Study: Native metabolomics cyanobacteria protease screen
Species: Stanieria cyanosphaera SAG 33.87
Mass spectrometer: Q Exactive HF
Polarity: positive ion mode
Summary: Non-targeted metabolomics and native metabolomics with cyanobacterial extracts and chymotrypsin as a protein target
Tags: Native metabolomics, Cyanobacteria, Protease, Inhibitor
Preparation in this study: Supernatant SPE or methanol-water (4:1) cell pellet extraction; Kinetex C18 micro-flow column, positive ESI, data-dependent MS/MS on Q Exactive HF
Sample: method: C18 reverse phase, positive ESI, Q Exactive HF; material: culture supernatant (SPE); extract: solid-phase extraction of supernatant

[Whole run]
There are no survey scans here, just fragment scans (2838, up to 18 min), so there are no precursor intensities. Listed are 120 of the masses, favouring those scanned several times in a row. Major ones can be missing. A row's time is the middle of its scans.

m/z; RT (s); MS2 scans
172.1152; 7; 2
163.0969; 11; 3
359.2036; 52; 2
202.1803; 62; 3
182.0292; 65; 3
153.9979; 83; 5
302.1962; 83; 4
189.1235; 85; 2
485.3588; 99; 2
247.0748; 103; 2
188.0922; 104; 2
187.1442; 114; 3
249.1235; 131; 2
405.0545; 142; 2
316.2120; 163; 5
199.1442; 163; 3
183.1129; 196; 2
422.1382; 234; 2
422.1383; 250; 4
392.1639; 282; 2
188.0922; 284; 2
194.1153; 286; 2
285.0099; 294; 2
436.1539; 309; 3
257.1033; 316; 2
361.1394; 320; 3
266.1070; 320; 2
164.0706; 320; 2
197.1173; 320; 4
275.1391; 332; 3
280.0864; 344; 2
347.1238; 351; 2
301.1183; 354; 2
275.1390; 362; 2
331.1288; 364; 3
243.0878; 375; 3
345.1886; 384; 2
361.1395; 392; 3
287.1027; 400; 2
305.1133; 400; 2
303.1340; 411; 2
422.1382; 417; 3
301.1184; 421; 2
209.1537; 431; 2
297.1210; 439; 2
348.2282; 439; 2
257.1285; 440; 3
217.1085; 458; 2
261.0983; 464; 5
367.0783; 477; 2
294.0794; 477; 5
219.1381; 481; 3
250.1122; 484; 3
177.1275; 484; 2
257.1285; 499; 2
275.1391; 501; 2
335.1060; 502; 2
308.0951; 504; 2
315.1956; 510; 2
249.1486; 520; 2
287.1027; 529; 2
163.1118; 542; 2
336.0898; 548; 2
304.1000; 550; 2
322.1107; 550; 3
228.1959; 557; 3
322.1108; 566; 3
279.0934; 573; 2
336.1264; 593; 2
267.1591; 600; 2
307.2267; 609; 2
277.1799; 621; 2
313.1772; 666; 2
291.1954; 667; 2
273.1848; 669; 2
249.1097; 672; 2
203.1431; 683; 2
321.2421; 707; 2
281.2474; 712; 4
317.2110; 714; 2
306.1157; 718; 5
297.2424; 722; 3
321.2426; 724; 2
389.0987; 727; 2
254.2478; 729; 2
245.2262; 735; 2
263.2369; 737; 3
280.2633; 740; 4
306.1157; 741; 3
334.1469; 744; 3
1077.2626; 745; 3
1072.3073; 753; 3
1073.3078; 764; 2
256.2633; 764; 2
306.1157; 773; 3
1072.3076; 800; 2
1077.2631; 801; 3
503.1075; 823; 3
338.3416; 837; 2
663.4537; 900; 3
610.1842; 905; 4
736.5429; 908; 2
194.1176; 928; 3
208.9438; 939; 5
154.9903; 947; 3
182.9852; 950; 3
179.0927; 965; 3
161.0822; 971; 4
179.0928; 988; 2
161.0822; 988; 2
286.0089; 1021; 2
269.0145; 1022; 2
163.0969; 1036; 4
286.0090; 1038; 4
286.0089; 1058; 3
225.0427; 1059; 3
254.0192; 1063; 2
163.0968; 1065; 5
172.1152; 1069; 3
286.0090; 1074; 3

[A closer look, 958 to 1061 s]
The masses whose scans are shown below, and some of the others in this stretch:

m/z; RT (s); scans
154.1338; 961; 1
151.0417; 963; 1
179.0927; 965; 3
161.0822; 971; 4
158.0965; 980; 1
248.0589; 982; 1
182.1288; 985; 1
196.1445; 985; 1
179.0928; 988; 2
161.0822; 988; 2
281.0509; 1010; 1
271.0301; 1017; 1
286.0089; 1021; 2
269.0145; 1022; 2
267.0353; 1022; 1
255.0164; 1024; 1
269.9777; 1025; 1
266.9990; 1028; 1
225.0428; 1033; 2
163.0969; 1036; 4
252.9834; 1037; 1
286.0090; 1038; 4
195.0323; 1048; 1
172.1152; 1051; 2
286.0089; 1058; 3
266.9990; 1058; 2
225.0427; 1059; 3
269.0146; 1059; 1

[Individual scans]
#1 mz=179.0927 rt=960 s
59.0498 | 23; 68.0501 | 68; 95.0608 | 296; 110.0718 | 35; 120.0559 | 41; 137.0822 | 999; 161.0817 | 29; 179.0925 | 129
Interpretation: Ion formula C8H11N4O+; adduct and structure open.
Annotated peaks: 68.0501 = C4H6N+; 95.0608 = C5H7N2+; 120.0559 = C6H6N3+; 137.0822 = C6H9N4+; 179.0925 = C8H11N4O+ (precursor)

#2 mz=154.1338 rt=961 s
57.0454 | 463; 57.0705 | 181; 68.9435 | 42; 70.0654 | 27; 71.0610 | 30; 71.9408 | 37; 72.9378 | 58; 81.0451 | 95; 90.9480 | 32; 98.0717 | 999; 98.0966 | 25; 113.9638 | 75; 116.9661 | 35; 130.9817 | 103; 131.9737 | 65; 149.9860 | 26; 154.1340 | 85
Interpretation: Likely formula C8H15N3 ([M+H]+, ion C8H16N3+).
Annotated peaks: 57.0454 = C2H5N2+; 57.0705 = C4H9+; 81.0451 = C4H5N2+; 98.0717 = C4H8N3+; 154.1340 = C8H16N3+ (precursor)

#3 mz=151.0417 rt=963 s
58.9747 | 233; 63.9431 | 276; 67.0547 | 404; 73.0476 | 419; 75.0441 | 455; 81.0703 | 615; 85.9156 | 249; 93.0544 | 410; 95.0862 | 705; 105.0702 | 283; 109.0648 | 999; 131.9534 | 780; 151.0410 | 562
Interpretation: By mass alone: 93.0544 C3H9O3+, 75.0441 C3H7O2+. No formula scored well. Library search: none.

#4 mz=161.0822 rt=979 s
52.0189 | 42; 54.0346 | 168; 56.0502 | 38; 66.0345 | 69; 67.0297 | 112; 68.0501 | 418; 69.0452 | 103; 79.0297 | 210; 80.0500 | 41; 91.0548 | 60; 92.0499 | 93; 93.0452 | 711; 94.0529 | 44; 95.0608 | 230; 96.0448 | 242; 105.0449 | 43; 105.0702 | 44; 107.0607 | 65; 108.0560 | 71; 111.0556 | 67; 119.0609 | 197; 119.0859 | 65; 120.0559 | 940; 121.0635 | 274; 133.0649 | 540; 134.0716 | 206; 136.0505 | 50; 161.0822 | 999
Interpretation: Ion formula C8H9N4+; adduct and structure open.
Annotated peaks: 52.0189 = C3H2N+; 54.0346 = C3H4N+; 56.0502 = C3H6N+; 66.0345 = C4H4N+; 67.0297 = C3H3N2+; 68.0501 = C4H6N+; 69.0452 = C3H5N2+; 79.0297 = C4H3N2+; 80.0500 = C5H6N+; 92.0499 = C6H6N+; 93.0452 = C5H5N2+; 95.0608 = C5H7N2+; 105.0449 = C6H5N2+; 107.0607 = C6H7N2+; 108.0560 = C5H6N3+; 119.0609 = C7H7N2+; 120.0559 = C6H6N3+; 121.0635 = C6H7N3+•; 134.0716 = C7H8N3+; 161.0822 = C8H9N4+ (precursor)

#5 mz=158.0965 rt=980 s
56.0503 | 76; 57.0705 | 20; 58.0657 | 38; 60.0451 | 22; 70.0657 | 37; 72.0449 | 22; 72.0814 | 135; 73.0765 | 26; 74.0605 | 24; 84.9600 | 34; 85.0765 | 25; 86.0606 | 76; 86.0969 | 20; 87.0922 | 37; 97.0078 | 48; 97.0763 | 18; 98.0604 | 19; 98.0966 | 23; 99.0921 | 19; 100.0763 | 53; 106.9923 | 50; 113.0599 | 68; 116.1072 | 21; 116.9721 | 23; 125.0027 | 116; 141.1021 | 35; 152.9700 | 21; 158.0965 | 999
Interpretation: Ion formula probably C11H12N+. Possibly formed in the source.

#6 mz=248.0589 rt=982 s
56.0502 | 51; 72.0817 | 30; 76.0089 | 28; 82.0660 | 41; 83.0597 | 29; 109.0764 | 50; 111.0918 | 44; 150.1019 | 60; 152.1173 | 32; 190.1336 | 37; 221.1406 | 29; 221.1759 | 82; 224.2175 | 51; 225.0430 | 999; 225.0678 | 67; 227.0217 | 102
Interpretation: Reads as siloxane background ion.

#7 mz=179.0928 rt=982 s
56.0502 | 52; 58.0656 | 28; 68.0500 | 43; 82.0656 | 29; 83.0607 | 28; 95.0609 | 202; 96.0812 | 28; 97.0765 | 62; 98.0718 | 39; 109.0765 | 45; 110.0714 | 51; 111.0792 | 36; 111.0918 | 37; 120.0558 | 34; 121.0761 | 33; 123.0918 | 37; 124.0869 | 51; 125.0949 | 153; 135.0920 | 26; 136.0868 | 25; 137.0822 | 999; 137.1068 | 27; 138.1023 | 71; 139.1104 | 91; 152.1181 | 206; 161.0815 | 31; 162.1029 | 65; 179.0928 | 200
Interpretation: Likely formula C8H10N4O ([M+H]+, ion C8H11N4O+).
Annotated peaks: 56.0502 = C3H6N+; 68.0500 = C4H6N+; 95.0609 = C5H7N2+; 97.0765 = C5H9N2+; 109.0765 = C6H9N2+; 110.0714 = C5H8N3+; 124.0869 = C6H10N3+; 137.0822 = C6H9N4+; 179.0928 = C8H11N4O+ (precursor)

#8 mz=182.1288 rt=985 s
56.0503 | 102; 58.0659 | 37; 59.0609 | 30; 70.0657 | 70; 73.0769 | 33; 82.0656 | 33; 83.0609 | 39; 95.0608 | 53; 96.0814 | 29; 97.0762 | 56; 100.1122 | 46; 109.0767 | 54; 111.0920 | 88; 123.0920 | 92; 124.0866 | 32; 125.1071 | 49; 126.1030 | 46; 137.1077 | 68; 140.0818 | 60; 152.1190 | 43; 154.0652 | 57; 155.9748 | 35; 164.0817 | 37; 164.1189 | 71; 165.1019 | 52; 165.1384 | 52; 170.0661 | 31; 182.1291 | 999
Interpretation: Ion formula C9H16N3O+; adduct and structure open.
Annotated peaks: 56.0503 = C3H6N+; 58.0659 = C3H8N+; 59.0609 = C2H7N2+; 70.0657 = C4H8N+; 73.0769 = C3H9N2+; 82.0656 = C5H8N+; 83.0609 = C4H7N2+; 95.0608 = C5H7N2+; 96.0814 = C6H10N+; 97.0762 = C5H9N2+; 100.1122 = C6H14N+; 109.0767 = C6H9N2+; 111.0920 = C6H11N2+; 123.0920 = C7H11N2+; 124.0866 = C6H10N3+; 125.1071 = C7H13N2+; 126.1030 = C6H12N3+; 137.1077 = C8H13N2+; 140.0818 = C6H10N3O+; 152.1190 = C8H14N3+; 164.1189 = C9H14N3+; 165.1019 = C9H13N2O+; 182.1291 = C9H16N3O+ (precursor)

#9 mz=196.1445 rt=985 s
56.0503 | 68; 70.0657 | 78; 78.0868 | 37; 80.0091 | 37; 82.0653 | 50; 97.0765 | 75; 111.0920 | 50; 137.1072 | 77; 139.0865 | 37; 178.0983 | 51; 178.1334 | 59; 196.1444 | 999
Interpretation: Ion formula C10H18N3O+; adduct and structure open.
Structure candidates for C10H17N3O [M+H]+, most likely first: CC12CN3CN(C1)CC(C)(C3)C2=NO (32%); something else (68%)
Annotated peaks: 56.0503 = C3H6N+; 70.0657 = C4H8N+; 82.0653 = C5H8N+; 97.0765 = C5H9N2+; 111.0920 = C6H11N2+; 137.1072 = C8H13N2+; 139.0865 = C7H11N2O+; 178.1334 = C10H16N3+; 196.1444 = C10H18N3O+ (precursor)

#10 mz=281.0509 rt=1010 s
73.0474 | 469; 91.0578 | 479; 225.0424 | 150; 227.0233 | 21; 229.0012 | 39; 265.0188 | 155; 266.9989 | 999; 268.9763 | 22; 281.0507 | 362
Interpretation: Reads as siloxane background ion.

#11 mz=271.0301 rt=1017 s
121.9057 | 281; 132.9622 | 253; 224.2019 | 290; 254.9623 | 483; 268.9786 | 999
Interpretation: Reads as inorganic or metal-containing ion.

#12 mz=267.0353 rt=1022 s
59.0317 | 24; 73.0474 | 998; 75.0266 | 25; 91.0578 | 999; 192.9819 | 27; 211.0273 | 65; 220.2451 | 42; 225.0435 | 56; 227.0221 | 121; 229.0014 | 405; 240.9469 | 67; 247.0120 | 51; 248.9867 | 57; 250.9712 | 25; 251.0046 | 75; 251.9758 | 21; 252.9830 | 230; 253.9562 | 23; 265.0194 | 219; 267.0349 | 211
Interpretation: Reads as metal adduct ion. A better scan would help confirm this.

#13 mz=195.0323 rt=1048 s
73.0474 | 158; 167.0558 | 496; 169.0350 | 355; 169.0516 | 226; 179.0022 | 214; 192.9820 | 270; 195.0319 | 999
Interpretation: Reads as siloxane background ion. A better scan would help confirm this.

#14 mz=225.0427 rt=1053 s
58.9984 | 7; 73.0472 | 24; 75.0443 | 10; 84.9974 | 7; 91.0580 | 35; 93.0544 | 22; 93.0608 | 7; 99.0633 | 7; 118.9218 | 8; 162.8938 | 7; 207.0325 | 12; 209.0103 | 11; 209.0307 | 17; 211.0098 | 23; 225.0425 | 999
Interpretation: Neutral losses: H2O to 207.0325. By mass alone: 93.0544 C3H9O3+, 75.0443 C3H7O2+. No formula scored well. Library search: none.

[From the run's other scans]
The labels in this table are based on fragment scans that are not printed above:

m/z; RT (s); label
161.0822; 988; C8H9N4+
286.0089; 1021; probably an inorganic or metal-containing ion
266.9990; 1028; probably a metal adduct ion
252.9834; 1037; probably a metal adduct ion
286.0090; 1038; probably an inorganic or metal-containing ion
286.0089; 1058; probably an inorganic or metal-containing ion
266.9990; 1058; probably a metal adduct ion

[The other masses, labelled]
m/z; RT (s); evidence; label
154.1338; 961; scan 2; probably C8H15N3 [M+H]+
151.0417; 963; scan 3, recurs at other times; no label (perhaps background, or a peak's tail)
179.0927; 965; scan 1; C8H11N4O+
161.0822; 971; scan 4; C8H9N4+
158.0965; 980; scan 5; tentatively C11H12N+
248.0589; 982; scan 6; probably a siloxane background ion
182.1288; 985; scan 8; C9H16N3O+
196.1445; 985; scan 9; C10H18N3O+
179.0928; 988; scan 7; probably C8H10N4O [M+H]+
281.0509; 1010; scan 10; probably a siloxane background ion
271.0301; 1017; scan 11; probably an inorganic or metal-containing ion
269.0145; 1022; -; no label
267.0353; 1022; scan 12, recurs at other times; probably a metal adduct ion (perhaps background, or a peak's tail)
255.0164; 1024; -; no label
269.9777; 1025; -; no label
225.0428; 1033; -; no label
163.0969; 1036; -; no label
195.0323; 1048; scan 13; probably a siloxane background ion
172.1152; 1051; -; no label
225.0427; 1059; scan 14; no label
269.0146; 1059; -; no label